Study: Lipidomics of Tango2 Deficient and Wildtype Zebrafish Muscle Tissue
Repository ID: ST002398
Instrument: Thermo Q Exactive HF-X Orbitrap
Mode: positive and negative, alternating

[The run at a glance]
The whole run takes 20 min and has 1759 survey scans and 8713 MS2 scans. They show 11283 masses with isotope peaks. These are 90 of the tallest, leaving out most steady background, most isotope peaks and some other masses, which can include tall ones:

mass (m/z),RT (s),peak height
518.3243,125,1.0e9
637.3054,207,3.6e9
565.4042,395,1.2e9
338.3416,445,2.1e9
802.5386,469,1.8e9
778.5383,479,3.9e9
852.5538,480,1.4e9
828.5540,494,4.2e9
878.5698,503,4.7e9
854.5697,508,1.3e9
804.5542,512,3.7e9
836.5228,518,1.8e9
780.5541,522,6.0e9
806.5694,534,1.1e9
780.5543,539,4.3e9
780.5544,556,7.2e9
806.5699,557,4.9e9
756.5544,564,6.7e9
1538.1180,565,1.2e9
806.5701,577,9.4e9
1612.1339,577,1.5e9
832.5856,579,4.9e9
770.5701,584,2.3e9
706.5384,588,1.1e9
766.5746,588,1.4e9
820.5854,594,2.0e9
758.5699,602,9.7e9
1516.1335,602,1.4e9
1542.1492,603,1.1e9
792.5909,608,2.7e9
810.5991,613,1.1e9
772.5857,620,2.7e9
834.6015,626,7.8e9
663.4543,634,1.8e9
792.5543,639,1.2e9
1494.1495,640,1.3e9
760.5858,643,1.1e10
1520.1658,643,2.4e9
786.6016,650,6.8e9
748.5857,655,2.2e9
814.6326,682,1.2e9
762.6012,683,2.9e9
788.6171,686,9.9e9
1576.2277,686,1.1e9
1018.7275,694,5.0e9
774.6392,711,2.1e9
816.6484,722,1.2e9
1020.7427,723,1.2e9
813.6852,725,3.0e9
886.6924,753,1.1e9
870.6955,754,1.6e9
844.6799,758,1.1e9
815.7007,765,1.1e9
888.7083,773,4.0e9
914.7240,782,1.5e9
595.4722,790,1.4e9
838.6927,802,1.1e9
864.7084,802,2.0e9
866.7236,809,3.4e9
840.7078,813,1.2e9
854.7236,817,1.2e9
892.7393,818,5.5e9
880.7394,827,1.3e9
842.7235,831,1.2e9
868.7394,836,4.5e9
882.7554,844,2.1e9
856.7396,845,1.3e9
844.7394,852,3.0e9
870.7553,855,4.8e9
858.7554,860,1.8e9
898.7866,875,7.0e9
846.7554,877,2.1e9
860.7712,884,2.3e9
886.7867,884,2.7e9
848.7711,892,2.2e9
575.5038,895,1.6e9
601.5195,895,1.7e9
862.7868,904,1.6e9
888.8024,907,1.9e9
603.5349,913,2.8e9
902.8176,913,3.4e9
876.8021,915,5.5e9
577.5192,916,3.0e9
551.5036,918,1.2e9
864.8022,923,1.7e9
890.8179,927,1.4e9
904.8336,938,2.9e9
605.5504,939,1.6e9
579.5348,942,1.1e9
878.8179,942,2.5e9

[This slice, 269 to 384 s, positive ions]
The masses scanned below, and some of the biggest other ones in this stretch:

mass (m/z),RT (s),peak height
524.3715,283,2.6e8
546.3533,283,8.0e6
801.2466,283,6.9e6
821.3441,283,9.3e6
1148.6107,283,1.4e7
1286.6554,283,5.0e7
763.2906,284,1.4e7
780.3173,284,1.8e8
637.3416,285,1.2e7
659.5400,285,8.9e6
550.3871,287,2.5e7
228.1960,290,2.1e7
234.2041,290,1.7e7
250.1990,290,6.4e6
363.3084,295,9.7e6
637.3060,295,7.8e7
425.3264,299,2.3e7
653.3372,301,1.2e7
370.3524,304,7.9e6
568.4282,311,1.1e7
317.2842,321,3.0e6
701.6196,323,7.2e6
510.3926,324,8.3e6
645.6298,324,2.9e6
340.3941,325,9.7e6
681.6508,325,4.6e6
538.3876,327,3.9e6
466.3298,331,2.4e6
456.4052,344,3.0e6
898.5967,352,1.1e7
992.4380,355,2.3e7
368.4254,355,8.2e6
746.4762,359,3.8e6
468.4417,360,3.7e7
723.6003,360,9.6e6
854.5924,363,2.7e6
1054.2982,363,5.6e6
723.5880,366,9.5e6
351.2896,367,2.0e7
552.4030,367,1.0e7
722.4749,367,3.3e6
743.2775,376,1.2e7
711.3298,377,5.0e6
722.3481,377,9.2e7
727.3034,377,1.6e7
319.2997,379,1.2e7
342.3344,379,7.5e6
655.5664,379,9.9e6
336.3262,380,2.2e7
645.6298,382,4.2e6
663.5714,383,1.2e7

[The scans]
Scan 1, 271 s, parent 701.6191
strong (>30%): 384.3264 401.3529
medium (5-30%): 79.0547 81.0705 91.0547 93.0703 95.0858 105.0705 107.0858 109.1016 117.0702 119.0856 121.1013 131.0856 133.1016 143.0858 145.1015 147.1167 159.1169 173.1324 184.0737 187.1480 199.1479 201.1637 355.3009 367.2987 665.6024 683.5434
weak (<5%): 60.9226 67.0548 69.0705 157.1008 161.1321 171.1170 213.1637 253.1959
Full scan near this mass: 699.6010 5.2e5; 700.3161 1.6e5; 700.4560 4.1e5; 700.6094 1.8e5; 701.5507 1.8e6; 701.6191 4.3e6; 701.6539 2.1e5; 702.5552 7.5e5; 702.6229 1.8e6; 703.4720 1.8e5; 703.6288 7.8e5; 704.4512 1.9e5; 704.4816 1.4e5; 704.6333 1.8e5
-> Ion formula probably C44H81N2O4+. Estimated probability 0.67.
Structure candidates for C44H80N2O4 [M+H]+, most likely first:
CCCCCCC(O)CCCCCCCCCCC(=O)NCc1cccc(CNC(=O)CCCCCCCCCCC(O)CCCCCC)c1, p=41%
other, p=59%
Peaks:
665.6024: C44H77N2O2+
401.3529: C26H45N2O+
384.3264: C26H42NO+
355.3009: C25H39O+
253.1959: C19H25+
213.1637: C16H21+
201.1637: C15H21+
187.1480: C14H19+
173.1324: C13H17+
171.1170: C13H15+
159.1169: C12H15+
147.1167: C11H15+
145.1015: C11H13+
143.0858: C11H11+
133.1016: C10H13+
131.0856: C10H11+
121.1013: C9H13+
119.0856: C9H11+
117.0702: C9H9+
109.1016: C8H13+
107.0858: C8H11+
105.0705: C8H9+
95.0858: C7H11+
93.0703: C7H9+
91.0547: C7H7+
81.0705: C6H9+
79.0547: C6H7+
69.0705: C5H9+
67.0548: C5H7+

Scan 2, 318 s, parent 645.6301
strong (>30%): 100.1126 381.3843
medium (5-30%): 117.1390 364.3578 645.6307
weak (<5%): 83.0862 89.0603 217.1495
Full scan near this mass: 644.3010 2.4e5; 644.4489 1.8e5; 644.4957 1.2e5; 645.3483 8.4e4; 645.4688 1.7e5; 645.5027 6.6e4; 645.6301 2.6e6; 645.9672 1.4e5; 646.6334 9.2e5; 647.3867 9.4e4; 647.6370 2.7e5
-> Ion C42H81N2O2+, likely [M+H]+ of C42H80N2O2; structure open. Estimated probability 0.98.
Structure candidates for C42H80N2O2 [M+H]+, most likely first:
N-[6-[[(Z)-octadec-9-enoyl]amino]hexyl]octadec-9-enamide, CCCCCCCCC=CCCCCCCCC(=O)NCCCCCCNC(=O)CCCCCCCC=CCCCCCCCC, p=58%
other, p=42%
Peaks:
645.6307: C42H81N2O2+ precursor
381.3843: C24H49N2O+
364.3578: C24H46NO+
117.1390: C6H17N2+
100.1126: C6H14N+

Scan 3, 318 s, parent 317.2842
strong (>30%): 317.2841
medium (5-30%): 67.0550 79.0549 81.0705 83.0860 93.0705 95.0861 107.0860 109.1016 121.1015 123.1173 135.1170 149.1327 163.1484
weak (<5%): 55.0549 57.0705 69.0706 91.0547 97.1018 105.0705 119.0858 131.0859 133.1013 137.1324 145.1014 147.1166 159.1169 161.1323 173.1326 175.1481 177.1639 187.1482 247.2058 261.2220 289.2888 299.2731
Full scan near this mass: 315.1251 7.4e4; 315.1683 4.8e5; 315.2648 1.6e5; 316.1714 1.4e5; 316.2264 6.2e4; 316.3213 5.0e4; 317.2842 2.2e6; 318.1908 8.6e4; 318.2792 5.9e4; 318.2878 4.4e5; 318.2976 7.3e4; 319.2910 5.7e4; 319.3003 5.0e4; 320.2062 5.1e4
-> The ion is C22H37O+. Estimated probability 1.00.
Peaks:
317.2841: C22H37O+ precursor
261.2220: C18H29O+
247.2058: C17H27O+
187.1482: C14H19+
177.1639: C13H21+
175.1481: C13H19+
173.1326: C13H17+
163.1484: C12H19+
161.1323: C12H17+
159.1169: C12H15+
149.1327: C11H17+
147.1166: C11H15+
145.1014: C11H13+
137.1324: C10H17+
135.1170: C10H15+
133.1013: C10H13+
131.0859: C10H11+
123.1173: C9H15+
121.1015: C9H13+
119.0858: C9H11+
109.1016: C8H13+
107.0860: C8H11+
105.0705: C8H9+
97.1018: C7H13+
95.0861: C7H11+
93.0705: C7H9+
91.0547: C7H7+
83.0860: C6H11+
81.0705: C6H9+
79.0549: C6H7+
69.0706: C5H9+
67.0550: C5H7+
57.0705: C4H9+
55.0549: C4H7+

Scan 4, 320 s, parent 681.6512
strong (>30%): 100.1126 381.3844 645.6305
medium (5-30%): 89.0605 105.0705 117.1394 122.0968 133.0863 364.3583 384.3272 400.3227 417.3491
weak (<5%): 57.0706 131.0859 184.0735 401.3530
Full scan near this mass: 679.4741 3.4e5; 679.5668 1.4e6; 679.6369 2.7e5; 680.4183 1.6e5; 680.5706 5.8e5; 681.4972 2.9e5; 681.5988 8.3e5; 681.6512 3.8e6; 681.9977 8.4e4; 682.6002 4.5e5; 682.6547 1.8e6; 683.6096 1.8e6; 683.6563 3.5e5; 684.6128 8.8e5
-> Ion C42H85N2O4+, likely [M+H]+ of C42H84N2O4; structure open. Estimated probability 0.97.
Peaks:
645.6305: C42H81N2O2+
381.3844: C24H49N2O+
364.3583: C24H46NO+
131.0859: C10H11+
122.0968: C8H12N+
117.1394: C6H17N2+
105.0705: C8H9+
100.1126: C6H14N+

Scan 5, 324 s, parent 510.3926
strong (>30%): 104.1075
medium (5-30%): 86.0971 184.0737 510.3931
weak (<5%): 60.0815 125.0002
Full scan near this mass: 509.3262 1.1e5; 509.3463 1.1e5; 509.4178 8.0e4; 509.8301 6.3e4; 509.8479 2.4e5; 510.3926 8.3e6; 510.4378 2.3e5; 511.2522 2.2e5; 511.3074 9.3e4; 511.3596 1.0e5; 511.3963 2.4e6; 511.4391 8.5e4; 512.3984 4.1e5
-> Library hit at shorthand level: LPC O-18:0 | C26H56NO6P | [M+H]+. Branching and the place of the chain on the backbone are not determined.
Peaks:
510.3931: C26H57NO6P+ precursor
184.0737: C5H15NO4P+
125.0002: C2H6O4P+
104.1075: C5H14NO+
86.0971: C5H12N+
60.0815: C3H10N+

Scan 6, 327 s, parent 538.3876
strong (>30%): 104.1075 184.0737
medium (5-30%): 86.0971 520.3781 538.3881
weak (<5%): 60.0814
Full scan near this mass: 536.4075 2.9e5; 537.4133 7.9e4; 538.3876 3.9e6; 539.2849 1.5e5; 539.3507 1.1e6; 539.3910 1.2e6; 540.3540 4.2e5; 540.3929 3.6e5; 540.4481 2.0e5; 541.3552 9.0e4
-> LPC 19:0, C27H56NO7P, [M+H]+; lysophosphatidylcholine by its class-specific fragments. The spectrum gives chain length, not branching or attachment site.
Peaks:
538.3881: C27H57NO7P+ precursor
520.3781: C27H55NO6P+
184.0737: C5H15NO4P+
104.1075: C5H14NO+
86.0971: C5H12N+

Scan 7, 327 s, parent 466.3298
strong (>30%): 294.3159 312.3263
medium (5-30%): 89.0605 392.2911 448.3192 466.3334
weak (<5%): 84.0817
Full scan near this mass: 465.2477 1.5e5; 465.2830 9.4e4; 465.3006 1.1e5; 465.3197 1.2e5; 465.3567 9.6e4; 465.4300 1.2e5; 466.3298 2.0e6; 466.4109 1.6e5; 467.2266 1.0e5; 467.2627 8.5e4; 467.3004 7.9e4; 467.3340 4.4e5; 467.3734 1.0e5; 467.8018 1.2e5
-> Ion C23H49NO6P+, likely [M+H]+ of C23H48NO6P; structure open. Estimated probability 0.96. Class: Glycerophospholipids.
Peaks:
466.3334: C23H49NO6P+ precursor
448.3192: C23H47NO5P+
312.3263: C20H42NO+
294.3159: C20H40N+
84.0817: C5H10N+

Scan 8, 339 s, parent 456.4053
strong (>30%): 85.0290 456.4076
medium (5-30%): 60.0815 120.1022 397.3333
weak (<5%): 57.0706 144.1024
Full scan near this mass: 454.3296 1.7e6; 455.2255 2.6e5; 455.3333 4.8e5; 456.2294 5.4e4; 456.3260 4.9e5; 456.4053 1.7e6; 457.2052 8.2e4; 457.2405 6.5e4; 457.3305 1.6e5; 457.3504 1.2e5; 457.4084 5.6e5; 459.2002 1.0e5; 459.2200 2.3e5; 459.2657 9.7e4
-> Fragments are those of a acylcarnitine. Mass fits CAR 20:0, C27H53NO4, as [M+H]+.
Peaks:
456.4076: C27H54NO4+ precursor
397.3333: C24H45O4+
120.1022: C5H14NO2+
85.0290: C4H5O2+
60.0815: C3H10N+

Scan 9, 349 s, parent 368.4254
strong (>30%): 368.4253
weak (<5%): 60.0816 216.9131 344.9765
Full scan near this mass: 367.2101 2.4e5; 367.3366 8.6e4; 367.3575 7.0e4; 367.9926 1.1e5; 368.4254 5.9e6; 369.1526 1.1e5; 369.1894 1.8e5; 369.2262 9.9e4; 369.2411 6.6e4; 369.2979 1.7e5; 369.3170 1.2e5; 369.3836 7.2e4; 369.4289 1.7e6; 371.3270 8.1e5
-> Ion formula probably C25H54N+. This scan alone may not settle the call.

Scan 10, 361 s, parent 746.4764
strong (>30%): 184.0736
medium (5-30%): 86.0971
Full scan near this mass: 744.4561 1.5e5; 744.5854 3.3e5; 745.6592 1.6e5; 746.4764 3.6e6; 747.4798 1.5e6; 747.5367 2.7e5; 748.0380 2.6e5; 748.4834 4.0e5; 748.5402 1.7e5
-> Probably PC 34:8, C42H68NO8P, as [M+H]+. Estimated probability 0.71.
Peaks:
184.0736: C5H15NO4P+
86.0971: C5H12N+

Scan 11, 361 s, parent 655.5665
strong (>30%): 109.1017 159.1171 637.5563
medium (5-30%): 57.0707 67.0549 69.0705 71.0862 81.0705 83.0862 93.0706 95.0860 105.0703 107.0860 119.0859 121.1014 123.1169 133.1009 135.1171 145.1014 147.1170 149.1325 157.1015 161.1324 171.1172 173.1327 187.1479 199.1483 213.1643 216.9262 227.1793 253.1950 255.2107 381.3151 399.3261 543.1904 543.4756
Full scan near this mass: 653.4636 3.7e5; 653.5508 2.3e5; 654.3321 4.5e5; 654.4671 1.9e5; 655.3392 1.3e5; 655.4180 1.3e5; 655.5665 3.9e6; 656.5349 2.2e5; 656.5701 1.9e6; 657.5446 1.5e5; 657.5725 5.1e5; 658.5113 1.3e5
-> The ion is C43H75O4+. Estimated probability 0.92.
Peaks:
637.5563: C43H73O3+
399.3261: C27H43O2+
213.1643: C16H21+
199.1483: C15H19+
187.1479: C14H19+
173.1327: C13H17+
171.1172: C13H15+
161.1324: C12H17+
159.1171: C12H15+
157.1015: C12H13+
149.1325: C11H17+
147.1170: C11H15+
145.1014: C11H13+
135.1171: C10H15+
133.1009: C10H13+
123.1169: C9H15+
121.1014: C9H13+
119.0859: C9H11+
109.1017: C8H13+
107.0860: C8H11+
105.0703: C8H9+
95.0860: C7H11+
93.0706: C7H9+
83.0862: C6H11+
81.0705: C6H9+
71.0862: C5H11+
69.0705: C5H9+
67.0549: C5H7+
57.0707: C4H9+

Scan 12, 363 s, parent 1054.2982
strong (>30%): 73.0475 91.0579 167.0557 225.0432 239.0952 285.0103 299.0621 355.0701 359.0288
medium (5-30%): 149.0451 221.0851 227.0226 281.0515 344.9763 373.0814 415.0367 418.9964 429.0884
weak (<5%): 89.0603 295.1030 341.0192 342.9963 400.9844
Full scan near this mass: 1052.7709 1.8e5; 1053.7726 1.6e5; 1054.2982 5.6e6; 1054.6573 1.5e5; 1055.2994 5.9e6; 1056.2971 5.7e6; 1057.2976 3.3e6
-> Reads as siloxane background ion. Estimated probability 0.95.

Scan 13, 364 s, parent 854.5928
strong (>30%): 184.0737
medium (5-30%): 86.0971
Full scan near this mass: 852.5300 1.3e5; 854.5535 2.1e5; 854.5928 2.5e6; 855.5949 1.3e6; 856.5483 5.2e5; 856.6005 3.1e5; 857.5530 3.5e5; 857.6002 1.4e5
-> Ion formula probably C47H85NO10P+. This ion alone may not settle the call. Estimated probability 0.51.
Peaks:
184.0737: C5H15NO4P+
86.0971: C5H12N+

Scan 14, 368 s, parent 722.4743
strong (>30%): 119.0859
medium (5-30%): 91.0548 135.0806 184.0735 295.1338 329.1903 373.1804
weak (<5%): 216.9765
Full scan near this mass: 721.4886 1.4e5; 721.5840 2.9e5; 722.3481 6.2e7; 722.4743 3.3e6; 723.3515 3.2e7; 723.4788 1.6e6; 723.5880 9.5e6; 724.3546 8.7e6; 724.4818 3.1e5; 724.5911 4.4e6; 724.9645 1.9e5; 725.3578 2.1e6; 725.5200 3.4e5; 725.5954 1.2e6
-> Small ions: 119.0859 C9H11+, 91.0548 C7H7+. Possible markers: 91.0548 (benzyl or tropylium). Candidate ion formulas, none certain: C42H64N3O7+, score 0.14. The spectrum may be mixed.

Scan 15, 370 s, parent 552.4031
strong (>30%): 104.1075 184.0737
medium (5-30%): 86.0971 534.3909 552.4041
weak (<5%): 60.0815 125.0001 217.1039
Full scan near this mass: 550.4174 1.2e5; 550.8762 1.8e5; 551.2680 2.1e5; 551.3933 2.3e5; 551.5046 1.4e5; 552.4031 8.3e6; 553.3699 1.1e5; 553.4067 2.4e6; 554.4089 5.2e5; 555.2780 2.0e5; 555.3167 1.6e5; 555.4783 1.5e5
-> Lipid: LPC 20:0 (C28H58NO7P, [M+H]+).
Peaks:
552.4041: C28H59NO7P+ precursor
184.0737: C5H15NO4P+
104.1075: C5H14NO+
86.0971: C5H12N+

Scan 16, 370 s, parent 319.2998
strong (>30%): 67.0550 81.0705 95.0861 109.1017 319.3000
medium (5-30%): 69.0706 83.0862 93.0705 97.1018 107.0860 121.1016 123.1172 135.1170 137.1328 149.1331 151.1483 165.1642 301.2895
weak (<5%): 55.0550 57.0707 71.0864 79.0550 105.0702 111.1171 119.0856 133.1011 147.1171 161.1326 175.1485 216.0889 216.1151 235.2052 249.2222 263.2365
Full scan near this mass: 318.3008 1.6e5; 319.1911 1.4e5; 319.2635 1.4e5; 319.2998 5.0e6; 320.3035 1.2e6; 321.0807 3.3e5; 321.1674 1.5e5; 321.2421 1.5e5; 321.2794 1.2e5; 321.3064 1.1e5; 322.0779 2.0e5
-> The ion is C22H39O+. Estimated probability 1.00.
Peaks:
319.3000: C22H39O+ precursor
301.2895: C22H37+
165.1642: C12H21+
161.1326: C12H17+
151.1483: C11H19+
149.1331: C11H17+
147.1171: C11H15+
137.1328: C10H17+
135.1170: C10H15+
133.1011: C10H13+
123.1172: C9H15+
121.1016: C9H13+
119.0856: C9H11+
111.1171: C8H15+
109.1017: C8H13+
107.0860: C8H11+
105.0702: C8H9+
97.1018: C7H13+
95.0861: C7H11+
93.0705: C7H9+
83.0862: C6H11+
81.0705: C6H9+
79.0550: C6H7+
71.0864: C5H11+
69.0706: C5H9+
67.0550: C5H7+
57.0707: C4H9+
55.0550: C4H7+

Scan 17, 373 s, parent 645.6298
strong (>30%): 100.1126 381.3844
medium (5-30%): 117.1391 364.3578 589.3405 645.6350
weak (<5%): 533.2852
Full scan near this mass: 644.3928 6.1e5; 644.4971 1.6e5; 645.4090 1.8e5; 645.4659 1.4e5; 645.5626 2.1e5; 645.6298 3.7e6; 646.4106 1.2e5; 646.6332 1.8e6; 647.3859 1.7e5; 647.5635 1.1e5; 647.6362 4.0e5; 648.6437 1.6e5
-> Ion C42H81N2O2+, likely [M+H]+ of C42H80N2O2; structure open. Estimated probability 0.98.
Structure candidates for C42H80N2O2 [M+H]+, most likely first:
N-[6-[[(Z)-octadec-9-enoyl]amino]hexyl]octadec-9-enamide, CCCCCCCCC=CCCCCCCCC(=O)NCCCCCCNC(=O)CCCCCCCC=CCCCCCCCC, p=58%
other, p=42%
Peaks:
645.6350: C42H81N2O2+ precursor
381.3844: C24H49N2O+
364.3578: C24H46NO+
117.1391: C6H17N2+
100.1126: C6H14N+

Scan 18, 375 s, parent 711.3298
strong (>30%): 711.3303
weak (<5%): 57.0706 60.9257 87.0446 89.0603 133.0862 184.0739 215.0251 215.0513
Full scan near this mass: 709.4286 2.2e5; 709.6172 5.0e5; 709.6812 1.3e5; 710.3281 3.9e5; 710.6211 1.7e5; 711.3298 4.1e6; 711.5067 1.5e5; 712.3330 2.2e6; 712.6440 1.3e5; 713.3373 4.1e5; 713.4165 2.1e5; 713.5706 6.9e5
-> Small ions: 133.0862 C6H13O3+, 89.0603 C4H9O2+, 87.0446 C4H7O2+, 57.0706 C4H9+. Possible markers: 133.0862 (polyethylene glycol unit), 89.0603 (polyethylene glycol unit).

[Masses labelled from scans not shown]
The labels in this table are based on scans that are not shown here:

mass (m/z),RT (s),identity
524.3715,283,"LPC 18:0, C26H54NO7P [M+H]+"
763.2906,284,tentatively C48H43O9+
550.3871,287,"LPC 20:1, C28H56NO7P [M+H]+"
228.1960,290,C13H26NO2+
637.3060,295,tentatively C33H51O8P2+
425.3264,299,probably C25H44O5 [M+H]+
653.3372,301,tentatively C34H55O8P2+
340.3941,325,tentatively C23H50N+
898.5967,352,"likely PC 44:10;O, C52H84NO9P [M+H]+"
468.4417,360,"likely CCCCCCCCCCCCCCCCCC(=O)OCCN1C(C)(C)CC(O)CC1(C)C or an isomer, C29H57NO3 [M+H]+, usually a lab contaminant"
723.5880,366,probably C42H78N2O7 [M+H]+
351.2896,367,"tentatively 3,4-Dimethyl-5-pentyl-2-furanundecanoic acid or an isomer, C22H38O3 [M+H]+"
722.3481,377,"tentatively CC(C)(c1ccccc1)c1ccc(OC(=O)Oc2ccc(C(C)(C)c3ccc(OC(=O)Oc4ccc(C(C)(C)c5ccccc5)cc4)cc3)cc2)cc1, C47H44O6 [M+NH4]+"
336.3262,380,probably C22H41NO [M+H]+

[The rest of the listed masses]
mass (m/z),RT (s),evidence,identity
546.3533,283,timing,probably [M+Na]+ of the molecule that gives 524.3715 (LPC 18:0)
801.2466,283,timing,probably [M+K]+ of the molecule that gives 763.2906 (tentatively C48H42O9)
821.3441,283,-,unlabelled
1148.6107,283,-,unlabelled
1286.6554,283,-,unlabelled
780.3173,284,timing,probably [M+NH4]+ of the molecule that gives 763.2906 (tentatively C48H42O9)
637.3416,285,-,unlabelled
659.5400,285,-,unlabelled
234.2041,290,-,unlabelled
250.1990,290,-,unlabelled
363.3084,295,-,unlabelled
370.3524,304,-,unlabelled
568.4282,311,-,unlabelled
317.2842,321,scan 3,C22H37O+
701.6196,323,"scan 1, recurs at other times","tentatively C44H81N2O4+ (perhaps background, or a peak's tail)"
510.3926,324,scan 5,"putatively LPC O-18:0, C26H56NO6P [M+H]+"
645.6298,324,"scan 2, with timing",probably [M+H-2H2O]+ of the molecule that gives 681.6508 (C42H84N2O4)
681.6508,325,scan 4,probably C42H84N2O4 [M+H]+
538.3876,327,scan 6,"LPC 19:0, C27H56NO7P [M+H]+"
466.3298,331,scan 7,probably C23H48NO6P [M+H]+
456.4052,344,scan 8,"CAR 20:0, C27H53NO4 [M+H]+"
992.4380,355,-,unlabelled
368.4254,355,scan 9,tentatively C25H54N+
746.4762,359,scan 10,"likely PC 34:8, C42H68NO8P [M+H]+"
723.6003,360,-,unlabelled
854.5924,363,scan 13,tentatively C47H85NO10P+
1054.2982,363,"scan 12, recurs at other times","probably a siloxane background ion (perhaps background, or a peak's tail)"
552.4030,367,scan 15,"LPC 20:0, C28H58NO7P [M+H]+"
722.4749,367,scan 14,unlabelled
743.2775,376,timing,probably [M+K]+ of the molecule that gives 722.3481 (C47H44O6)
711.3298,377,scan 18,unlabelled
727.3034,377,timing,probably [M+Na]+ of the molecule that gives 722.3481 (C47H44O6)
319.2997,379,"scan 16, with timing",probably [M+H-NH3]+ of the molecule that gives 336.3262 (C22H41NO)
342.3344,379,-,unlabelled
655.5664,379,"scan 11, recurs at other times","C43H75O4+ (perhaps background, or a peak's tail)"
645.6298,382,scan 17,probably C42H80N2O2 [M+H]+
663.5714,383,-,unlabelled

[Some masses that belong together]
- At 283 s, 2 masses probably come from one molecule, LPC 18:0 (C26H54NO7P): 524.3715 [M+H]+ and 546.3533 [M+Na]+.
- At 284 s, 3 masses probably come from one molecule, C48H42O9: 763.2906 [M+H]+, 780.3173 [M+NH4]+ and 801.2466 [M+K]+.
- At 325 s, 2 masses probably come from one molecule, C42H84N2O4: 681.6508 [M+H]+ and 645.6298 [M+H-2H2O]+.
- At 377 s, 3 masses probably come from one molecule, tentatively CC(C)(c1ccccc1)c1ccc(OC(=O)Oc2ccc(C(C)(C)c3ccc(OC(=O)Oc4ccc(C(C)(C)c5ccccc5)cc4)cc3)cc2)cc1 (C47H44O6): 722.3481 [M+NH4]+, 727.3034 [M+Na]+ and 743.2775 [M+K]+.
- At 380 s, 2 masses probably come from one molecule, C22H41NO: 336.3262 [M+H]+ and 319.2997 [M+H-NH3]+.